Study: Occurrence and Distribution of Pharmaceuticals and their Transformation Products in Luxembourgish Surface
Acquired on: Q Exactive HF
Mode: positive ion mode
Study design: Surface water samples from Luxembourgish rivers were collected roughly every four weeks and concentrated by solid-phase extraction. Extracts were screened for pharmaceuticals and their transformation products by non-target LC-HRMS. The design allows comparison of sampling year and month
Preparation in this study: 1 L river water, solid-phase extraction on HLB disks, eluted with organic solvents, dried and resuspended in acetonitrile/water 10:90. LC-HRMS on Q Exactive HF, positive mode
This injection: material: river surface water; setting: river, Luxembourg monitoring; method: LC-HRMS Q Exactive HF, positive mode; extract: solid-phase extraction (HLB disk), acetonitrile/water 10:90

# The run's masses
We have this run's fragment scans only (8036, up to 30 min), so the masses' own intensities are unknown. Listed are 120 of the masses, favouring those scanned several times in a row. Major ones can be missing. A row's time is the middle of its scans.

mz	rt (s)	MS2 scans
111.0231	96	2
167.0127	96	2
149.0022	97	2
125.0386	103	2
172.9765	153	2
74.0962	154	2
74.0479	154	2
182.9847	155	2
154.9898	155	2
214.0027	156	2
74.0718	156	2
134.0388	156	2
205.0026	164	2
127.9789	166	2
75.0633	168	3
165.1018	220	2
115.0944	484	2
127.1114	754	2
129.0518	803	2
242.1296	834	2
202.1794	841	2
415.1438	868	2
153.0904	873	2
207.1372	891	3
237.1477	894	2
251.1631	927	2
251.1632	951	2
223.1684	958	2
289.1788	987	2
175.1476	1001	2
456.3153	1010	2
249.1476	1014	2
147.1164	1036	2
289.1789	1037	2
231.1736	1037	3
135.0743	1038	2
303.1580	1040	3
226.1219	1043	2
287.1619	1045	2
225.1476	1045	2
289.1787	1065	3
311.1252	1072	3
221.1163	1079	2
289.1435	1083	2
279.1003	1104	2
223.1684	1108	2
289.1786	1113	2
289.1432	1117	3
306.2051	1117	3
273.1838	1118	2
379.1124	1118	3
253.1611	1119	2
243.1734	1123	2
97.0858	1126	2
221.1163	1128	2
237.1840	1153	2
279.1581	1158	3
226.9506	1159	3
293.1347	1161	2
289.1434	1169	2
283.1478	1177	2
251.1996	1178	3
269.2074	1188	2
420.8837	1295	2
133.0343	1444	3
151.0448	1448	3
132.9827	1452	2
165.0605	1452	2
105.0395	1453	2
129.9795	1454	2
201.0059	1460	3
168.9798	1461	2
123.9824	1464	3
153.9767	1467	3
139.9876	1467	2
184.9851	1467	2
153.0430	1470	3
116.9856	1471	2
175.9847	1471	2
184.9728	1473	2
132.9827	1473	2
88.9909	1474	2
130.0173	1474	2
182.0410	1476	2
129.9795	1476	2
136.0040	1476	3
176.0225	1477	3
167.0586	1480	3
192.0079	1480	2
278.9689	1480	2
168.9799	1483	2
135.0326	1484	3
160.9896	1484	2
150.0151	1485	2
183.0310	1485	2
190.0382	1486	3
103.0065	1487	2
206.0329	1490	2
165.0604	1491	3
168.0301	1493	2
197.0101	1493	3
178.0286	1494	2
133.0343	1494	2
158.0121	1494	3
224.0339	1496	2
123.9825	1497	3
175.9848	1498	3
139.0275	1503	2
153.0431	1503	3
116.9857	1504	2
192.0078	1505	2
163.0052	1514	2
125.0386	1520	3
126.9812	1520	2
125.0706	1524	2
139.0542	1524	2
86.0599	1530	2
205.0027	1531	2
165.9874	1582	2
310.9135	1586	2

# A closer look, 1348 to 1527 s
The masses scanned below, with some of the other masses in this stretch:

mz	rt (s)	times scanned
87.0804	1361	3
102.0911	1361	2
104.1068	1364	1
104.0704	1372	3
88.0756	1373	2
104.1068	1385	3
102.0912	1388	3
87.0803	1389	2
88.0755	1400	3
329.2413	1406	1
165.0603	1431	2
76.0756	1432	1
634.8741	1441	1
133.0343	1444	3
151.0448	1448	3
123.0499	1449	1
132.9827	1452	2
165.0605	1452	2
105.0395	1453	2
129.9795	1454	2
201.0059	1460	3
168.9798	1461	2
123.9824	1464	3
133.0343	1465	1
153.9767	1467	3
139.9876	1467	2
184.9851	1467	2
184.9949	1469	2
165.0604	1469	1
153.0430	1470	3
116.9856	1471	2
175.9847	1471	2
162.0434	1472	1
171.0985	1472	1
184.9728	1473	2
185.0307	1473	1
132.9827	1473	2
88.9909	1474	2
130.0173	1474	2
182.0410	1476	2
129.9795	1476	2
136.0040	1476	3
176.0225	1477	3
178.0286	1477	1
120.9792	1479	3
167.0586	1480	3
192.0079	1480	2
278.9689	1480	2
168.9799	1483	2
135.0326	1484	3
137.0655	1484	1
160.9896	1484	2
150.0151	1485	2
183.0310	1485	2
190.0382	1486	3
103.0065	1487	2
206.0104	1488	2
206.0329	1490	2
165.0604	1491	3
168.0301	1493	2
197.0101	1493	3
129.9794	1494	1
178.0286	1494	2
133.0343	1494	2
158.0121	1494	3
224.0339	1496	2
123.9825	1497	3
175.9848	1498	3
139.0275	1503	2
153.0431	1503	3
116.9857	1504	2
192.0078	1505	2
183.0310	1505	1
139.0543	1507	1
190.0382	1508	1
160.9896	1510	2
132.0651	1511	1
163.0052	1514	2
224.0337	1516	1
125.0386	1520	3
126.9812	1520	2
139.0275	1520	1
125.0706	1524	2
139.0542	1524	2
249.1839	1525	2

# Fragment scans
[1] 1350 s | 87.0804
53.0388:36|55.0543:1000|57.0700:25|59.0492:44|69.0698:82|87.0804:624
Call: C5H11O+; most likely C5H10O as [M+H]+. No structure assigned. Estimated probability 1.00. Likely class: Organooxygen compounds.
Ranked candidates for C5H10O [M+H]+:
Pentanal, CCCCC=O: 6%
2-Pentanone, CCCC(C)=O: 5%
Isovaleraldehyde, CC(C)CC=O: 5%
something else: 84%
Peak formulas, by exact mass:
m/z 87.0804 precursor
m/z 69.0698 C5H9+ (loss of H2O)
m/z 59.0492 C3H7O+ (loss of C2H4)
m/z 55.0543 C4H7+ (loss of CH4O)

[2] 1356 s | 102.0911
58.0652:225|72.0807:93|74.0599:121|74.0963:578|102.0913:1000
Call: The ion is C5H12NO+. Estimated probability 0.94.
Peak formulas, by exact mass:
m/z 102.0913 precursor
m/z 74.0963 C4H12N+ (loss of CO)
m/z 74.0599 C3H8NO+ (loss of C2H4)
m/z 72.0807 C4H10N+ (loss of CH2O)
m/z 58.0652 C3H8N+ (loss of C2H4O)

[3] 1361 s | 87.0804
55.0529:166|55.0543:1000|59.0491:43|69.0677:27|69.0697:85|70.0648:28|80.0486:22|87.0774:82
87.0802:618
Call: C5H11O+; most likely C5H10O as [M+H]+. No structure assigned. Estimated probability 0.93. Likely class: Organooxygen compounds. A better scan would help confirm this.
Ranked candidates for C5H10O [M+H]+:
Pentanal, CCCCC=O: 6%
2-Pentanone, CCCC(C)=O: 5%
Isovaleraldehyde, CC(C)CC=O: 4%
something else: 85%
Peak formulas, by exact mass:
m/z 87.0802 precursor
m/z 69.0697 C5H9+ (loss of H2O)
m/z 59.0491 C3H7O+ (loss of C2H4)
m/z 55.0543 C4H7+ (loss of CH4O)

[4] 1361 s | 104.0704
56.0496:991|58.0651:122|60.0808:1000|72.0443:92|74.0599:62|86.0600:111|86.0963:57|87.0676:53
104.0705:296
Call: The ion is C4H10NO2+. Estimated probability 1.00.
Peak formulas, by exact mass:
m/z 104.0705 precursor
m/z 86.0600 C4H8NO+ (loss of H2O)
m/z 74.0599 C3H8NO+ (loss of CH2O)
m/z 72.0443 C3H6NO+ (loss of CH4O)
m/z 60.0808 C3H10N+ (loss of CO2)
m/z 58.0651 C3H8N+ (loss of CH2O2)
m/z 56.0496 C3H6N+ (loss of CH4O2)

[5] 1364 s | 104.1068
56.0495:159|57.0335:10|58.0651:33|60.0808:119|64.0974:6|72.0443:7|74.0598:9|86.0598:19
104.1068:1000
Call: Best structure, with high confidence: Choline, C[N+](C)(C)CCO (C5H14NO, [M]+). Estimated probability 0.96. Likely class: Organonitrogen compounds.
Ranked candidates for C5H14NO [M]+:
Choline, C[N+](C)(C)CCO: 96%
something else: 4%
Peak formulas, by exact mass:
m/z 104.1068 precursor
m/z 74.0598 C3H8NO+ (loss of C2H6)
m/z 60.0808 C3H10N+ protonated trimethylamine
m/z 58.0651 C3H8N+ dimethyliminium
m/z 57.0335 C3H5O+
m/z 56.0495 C3H6N+

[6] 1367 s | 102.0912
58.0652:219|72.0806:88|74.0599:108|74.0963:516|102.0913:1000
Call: The ion is C5H12NO+. Estimated probability 0.94.
Peak formulas, by exact mass:
m/z 102.0913 precursor
m/z 74.0963 C4H12N+ (loss of CO)
m/z 74.0599 C3H8NO+ (loss of C2H4)
m/z 72.0806 C4H10N+ (loss of CH2O)
m/z 58.0652 C3H8N+ (loss of C2H4O)

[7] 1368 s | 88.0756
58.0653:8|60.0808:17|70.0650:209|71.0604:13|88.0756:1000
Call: C4H10NO+; most likely C4H9NO as [M+H]+. No structure assigned. Estimated probability 0.98.
Ranked candidates for C4H9NO [M+H]+:
Morpholine, C1COCCN1: 32%
2-(1-Aziridinyl)ethanol, OCCN1CC1: 9%
Dimethylacetamide, CC(=O)N(C)C: 4%
something else: 55%
Peak formulas, by exact mass:
m/z 88.0756 precursor
m/z 70.0650 C4H8N+ (loss of H2O)
m/z 60.0808 C3H10N+ (loss of CO)

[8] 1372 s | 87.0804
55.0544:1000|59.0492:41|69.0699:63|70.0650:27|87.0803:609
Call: C5H11O+; most likely C5H10O as [M+H]+. No structure assigned. Estimated probability 1.00. Likely class: Organooxygen compounds.
Ranked candidates for C5H10O [M+H]+:
Pentanal, CCCCC=O: 6%
2-Pentanone, CCCC(C)=O: 5%
Isovaleraldehyde, CC(C)CC=O: 5%
something else: 84%
Peak formulas, by exact mass:
m/z 87.0803 precursor
m/z 69.0699 C5H9+ (loss of H2O)
m/z 59.0492 C3H7O+ (loss of C2H4)
m/z 55.0544 C4H7+ (loss of CH4O)

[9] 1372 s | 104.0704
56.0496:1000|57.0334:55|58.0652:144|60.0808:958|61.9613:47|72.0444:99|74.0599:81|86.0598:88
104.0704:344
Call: The ion is C4H10NO2+. Estimated probability 1.00.
Peak formulas, by exact mass:
m/z 104.0704 precursor
m/z 86.0598 C4H8NO+ (loss of H2O)
m/z 74.0599 C3H8NO+ (loss of CH2O)
m/z 72.0444 C3H6NO+ (loss of CH4O)
m/z 60.0808 C3H10N+ (loss of CO2)
m/z 58.0652 C3H8N+ (loss of CH2O2)
m/z 57.0334 C3H5O+ (loss of CH5NO)
m/z 56.0496 C3H6N+ (loss of CH4O2)

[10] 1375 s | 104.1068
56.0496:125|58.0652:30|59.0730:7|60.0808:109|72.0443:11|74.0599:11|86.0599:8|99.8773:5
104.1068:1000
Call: Best structure, with high confidence: Choline, C[N+](C)(C)CCO (C5H14NO, [M]+). Estimated probability 0.96.
Ranked candidates for C5H14NO [M]+:
Choline, C[N+](C)(C)CCO: 96%
something else: 4%
Peak formulas, by exact mass:
m/z 104.1068 precursor
m/z 74.0599 C3H8NO+ (loss of C2H6)
m/z 60.0808 C3H10N+ protonated trimethylamine
m/z 58.0652 C3H8N+ dimethyliminium
m/z 56.0496 C3H6N+

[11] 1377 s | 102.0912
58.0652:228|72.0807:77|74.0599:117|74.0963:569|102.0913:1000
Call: The ion is C5H12NO+. Estimated probability 0.94.
Peak formulas, by exact mass:
m/z 102.0913 precursor
m/z 74.0963 C4H12N+ (loss of CO)
m/z 74.0599 C3H8NO+ (loss of C2H4)
m/z 72.0807 C4H10N+ (loss of CH2O)
m/z 58.0652 C3H8N+ (loss of C2H4O)

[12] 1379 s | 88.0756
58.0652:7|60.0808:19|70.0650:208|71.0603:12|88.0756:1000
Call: C4H10NO+; most likely C4H9NO as [M+H]+. No structure assigned. Estimated probability 0.98.
Ranked candidates for C4H9NO [M+H]+:
Morpholine, C1COCCN1: 32%
2-(1-Aziridinyl)ethanol, OCCN1CC1: 9%
Dimethylacetamide, CC(=O)N(C)C: 4%
something else: 55%
Peak formulas, by exact mass:
m/z 88.0756 precursor
m/z 70.0650 C4H8N+ (loss of H2O)
m/z 60.0808 C3H10N+ (loss of CO)

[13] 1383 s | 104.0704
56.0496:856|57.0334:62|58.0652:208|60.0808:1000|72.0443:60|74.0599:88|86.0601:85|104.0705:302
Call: The ion is C4H10NO2+. Estimated probability 1.00.
Peak formulas, by exact mass:
m/z 104.0705 precursor
m/z 86.0601 C4H8NO+ (loss of H2O)
m/z 74.0599 C3H8NO+ (loss of CH2O)
m/z 72.0443 C3H6NO+ (loss of CH4O)
m/z 60.0808 C3H10N+ (loss of CO2)
m/z 58.0652 C3H8N+ (loss of CH2O2)
m/z 57.0334 C3H5O+ (loss of CH5NO)
m/z 56.0496 C3H6N+ (loss of CH4O2)

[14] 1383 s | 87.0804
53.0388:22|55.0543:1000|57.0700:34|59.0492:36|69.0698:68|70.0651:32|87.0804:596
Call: C5H11O+; most likely C5H10O as [M+H]+. No structure assigned. Estimated probability 1.00. Likely class: Organooxygen compounds.
Ranked candidates for C5H10O [M+H]+:
Pentanal, CCCCC=O: 6%
2-Pentanone, CCCC(C)=O: 5%
Isovaleraldehyde, CC(C)CC=O: 5%
something else: 84%
Peak formulas, by exact mass:
m/z 87.0804 precursor
m/z 69.0698 C5H9+ (loss of H2O)
m/z 55.0543 C4H7+ (loss of CH4O)

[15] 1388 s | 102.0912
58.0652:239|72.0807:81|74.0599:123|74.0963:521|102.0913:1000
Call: The ion is C5H12NO+. Estimated probability 0.94.
Peak formulas, by exact mass:
m/z 102.0913 precursor
m/z 74.0963 C4H12N+ (loss of CO)
m/z 74.0599 C3H8NO+ (loss of C2H4)
m/z 72.0807 C4H10N+ (loss of CH2O)
m/z 58.0652 C3H8N+ (loss of C2H4O)

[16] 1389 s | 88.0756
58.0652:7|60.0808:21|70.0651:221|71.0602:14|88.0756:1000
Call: C4H10NO+; most likely C4H9NO as [M+H]+. No structure assigned. Estimated probability 0.98.
Ranked candidates for C4H9NO [M+H]+:
Morpholine, C1COCCN1: 32%
2-(1-Aziridinyl)ethanol, OCCN1CC1: 9%
Dimethylacetamide, CC(=O)N(C)C: 4%
something else: 55%
Peak formulas, by exact mass:
m/z 88.0756 precursor
m/z 70.0651 C4H8N+ (loss of H2O)
m/z 60.0808 C3H10N+ (loss of CO)

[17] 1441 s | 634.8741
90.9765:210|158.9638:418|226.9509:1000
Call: Reads as salt cluster ion. Estimated probability 0.80.

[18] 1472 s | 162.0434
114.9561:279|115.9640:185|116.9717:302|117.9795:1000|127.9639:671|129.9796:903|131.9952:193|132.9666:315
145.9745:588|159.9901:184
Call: Reads as inorganic or metal-containing ion. Estimated probability 0.80.

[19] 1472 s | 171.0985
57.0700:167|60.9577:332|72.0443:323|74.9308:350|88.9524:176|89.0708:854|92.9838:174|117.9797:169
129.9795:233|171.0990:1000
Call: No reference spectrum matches. Formula: undetermined. Fragments with one fitting formula: 57.0700 C4H9+.

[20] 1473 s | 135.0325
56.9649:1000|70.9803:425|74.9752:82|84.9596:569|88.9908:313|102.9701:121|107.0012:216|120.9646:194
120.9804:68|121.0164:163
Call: Probably not a sample metabolite as such: calcium adduct ion, CaC3H11O3+. A better scan would help confirm this. Estimated probability 0.75.

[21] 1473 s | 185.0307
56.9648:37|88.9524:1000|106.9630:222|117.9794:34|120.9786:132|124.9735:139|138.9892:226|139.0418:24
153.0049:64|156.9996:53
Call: Reads as inorganic or metal-containing ion. Estimated probability 0.80.

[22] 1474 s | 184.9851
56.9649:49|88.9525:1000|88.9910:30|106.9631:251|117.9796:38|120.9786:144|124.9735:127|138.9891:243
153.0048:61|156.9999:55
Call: Reads as inorganic or metal-containing ion. Estimated probability 0.80.

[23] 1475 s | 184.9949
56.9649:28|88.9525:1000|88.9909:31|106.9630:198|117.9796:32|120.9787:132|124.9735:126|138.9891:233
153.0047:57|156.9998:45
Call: Reads as inorganic or metal-containing ion. Estimated probability 0.80.

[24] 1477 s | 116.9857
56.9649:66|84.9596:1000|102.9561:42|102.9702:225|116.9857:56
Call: Reads as inorganic or metal-containing ion. Estimated probability 0.80.

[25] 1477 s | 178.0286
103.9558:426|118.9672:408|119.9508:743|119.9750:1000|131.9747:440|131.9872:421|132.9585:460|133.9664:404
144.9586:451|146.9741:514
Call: Reads as inorganic or metal-containing ion. Estimated probability 0.80.

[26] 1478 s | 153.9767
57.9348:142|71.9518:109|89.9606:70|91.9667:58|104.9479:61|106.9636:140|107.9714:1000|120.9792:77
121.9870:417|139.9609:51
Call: Reads as inorganic or metal-containing ion. Estimated probability 0.80.

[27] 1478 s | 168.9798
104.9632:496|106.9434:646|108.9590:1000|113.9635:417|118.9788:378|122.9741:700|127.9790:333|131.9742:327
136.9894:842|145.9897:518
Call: Reads as inorganic or metal-containing ion. A better scan would help confirm this. Estimated probability 0.78.

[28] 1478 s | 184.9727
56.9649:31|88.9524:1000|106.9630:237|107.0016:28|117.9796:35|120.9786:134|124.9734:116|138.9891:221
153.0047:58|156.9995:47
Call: Reads as inorganic or metal-containing ion. Estimated probability 0.80.

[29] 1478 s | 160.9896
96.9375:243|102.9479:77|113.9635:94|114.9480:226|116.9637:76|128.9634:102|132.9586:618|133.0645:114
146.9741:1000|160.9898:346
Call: Reads as inorganic or metal-containing ion. Estimated probability 0.80.

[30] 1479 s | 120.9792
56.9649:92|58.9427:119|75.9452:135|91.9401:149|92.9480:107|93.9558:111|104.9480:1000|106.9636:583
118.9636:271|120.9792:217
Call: Reads as inorganic or metal-containing ion. Estimated probability 0.80.

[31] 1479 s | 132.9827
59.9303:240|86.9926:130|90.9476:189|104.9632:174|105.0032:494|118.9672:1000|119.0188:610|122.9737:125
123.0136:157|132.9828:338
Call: Reads as inorganic or metal-containing ion. A better scan would help confirm this. Estimated probability 0.78.

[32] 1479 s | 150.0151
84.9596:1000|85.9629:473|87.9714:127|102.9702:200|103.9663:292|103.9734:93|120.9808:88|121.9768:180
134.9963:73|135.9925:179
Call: Reads as inorganic or metal-containing ion. Estimated probability 0.80.

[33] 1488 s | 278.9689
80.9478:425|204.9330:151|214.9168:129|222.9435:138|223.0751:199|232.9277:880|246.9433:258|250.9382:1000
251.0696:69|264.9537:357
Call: Reads as inorganic or metal-containing ion. Estimated probability 0.80.

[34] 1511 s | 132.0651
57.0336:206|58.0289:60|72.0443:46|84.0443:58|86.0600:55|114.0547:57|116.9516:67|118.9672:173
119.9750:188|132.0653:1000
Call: The ion is C5H10NO3+.

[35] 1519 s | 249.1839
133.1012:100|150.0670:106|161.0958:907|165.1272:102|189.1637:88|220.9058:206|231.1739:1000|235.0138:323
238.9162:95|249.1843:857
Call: C16H25O2+; most likely C16H24O2 as [M+H]+. No structure assigned. Estimated probability 0.76.
Peak formulas, by exact mass:
m/z 249.1843 precursor
m/z 231.1739 C16H23O+ (loss of H2O)
m/z 189.1637 C14H21+ (loss of C2H4O2)
m/z 165.1272 C11H17O+ (loss of C5H8O)
m/z 161.0958 C11H13O+ (loss of C5H12O)
m/z 150.0670 C9H10O2+•
m/z 133.1012 C10H13+ (loss of C6H12O2)

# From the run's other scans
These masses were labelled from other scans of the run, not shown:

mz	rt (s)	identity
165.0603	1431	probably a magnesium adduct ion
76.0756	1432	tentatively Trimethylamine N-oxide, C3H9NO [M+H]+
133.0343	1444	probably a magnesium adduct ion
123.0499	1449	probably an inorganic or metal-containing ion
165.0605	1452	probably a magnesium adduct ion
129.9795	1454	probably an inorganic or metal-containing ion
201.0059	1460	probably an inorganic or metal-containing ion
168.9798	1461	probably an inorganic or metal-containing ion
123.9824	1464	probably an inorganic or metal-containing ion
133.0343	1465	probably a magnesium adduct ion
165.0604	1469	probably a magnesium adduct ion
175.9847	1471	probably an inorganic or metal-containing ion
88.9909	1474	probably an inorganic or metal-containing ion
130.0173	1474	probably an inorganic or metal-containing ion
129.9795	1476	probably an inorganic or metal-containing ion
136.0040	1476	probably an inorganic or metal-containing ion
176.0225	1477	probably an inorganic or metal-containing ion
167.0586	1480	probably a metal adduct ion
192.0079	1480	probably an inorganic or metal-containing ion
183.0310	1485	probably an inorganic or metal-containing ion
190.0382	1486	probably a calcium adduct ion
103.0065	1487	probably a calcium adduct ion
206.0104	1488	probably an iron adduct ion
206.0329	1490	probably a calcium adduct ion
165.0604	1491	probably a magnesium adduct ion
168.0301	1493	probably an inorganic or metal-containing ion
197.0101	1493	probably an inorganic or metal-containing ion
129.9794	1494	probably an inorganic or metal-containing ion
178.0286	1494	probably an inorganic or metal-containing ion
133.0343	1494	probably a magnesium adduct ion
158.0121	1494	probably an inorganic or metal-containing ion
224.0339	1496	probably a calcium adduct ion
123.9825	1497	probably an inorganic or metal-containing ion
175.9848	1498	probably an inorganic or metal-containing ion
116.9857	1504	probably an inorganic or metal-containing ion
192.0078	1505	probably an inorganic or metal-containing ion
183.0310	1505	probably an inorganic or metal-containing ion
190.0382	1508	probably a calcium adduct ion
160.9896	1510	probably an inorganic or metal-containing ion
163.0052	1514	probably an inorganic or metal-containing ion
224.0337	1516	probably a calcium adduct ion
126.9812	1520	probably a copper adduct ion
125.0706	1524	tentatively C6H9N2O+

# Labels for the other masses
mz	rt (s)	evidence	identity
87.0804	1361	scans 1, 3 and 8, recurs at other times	probably C5H10O [M+H]+ (perhaps background, or a peak's tail)
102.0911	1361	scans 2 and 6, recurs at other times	C5H12NO+ (perhaps background, or a peak's tail)
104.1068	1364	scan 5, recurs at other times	Choline, C5H14NO [M]+ (perhaps background, or a peak's tail)
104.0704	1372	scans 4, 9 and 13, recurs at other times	C4H10NO2+ (perhaps background, or a peak's tail)
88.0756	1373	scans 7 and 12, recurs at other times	probably C4H9NO [M+H]+ (perhaps background, or a peak's tail)
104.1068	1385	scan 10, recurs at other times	Choline, C5H14NO [M]+ (perhaps background, or a peak's tail)
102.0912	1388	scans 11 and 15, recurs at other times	C5H12NO+ (perhaps background, or a peak's tail)
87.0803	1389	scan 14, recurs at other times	probably C5H10O [M+H]+ (perhaps background, or a peak's tail)
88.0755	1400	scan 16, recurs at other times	probably C4H9NO [M+H]+ (perhaps background, or a peak's tail)
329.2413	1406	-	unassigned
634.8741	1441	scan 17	probably a salt cluster ion
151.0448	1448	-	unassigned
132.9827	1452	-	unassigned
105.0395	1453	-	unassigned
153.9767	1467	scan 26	probably an inorganic or metal-containing ion
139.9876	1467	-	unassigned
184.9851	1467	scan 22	probably an inorganic or metal-containing ion
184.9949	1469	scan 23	probably an inorganic or metal-containing ion
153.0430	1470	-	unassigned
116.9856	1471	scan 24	probably an inorganic or metal-containing ion
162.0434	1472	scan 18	probably an inorganic or metal-containing ion
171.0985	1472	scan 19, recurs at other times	unassigned (perhaps background, or a peak's tail)
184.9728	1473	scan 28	probably an inorganic or metal-containing ion
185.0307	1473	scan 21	probably an inorganic or metal-containing ion
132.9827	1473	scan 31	probably an inorganic or metal-containing ion
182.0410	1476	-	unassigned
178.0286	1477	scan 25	probably an inorganic or metal-containing ion
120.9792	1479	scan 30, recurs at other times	probably an inorganic or metal-containing ion (perhaps background, or a peak's tail)
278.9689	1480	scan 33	probably an inorganic or metal-containing ion
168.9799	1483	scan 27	probably an inorganic or metal-containing ion
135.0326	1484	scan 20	probably a calcium adduct ion
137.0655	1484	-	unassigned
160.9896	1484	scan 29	probably an inorganic or metal-containing ion
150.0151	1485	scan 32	probably an inorganic or metal-containing ion
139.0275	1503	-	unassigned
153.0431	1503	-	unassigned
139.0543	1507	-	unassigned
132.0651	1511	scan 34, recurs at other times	probably C5H10NO3+ (perhaps background, or a peak's tail)
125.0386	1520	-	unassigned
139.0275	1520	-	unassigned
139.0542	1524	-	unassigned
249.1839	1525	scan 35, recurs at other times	probably C16H24O2 [M+H]+ (perhaps background, or a peak's tail)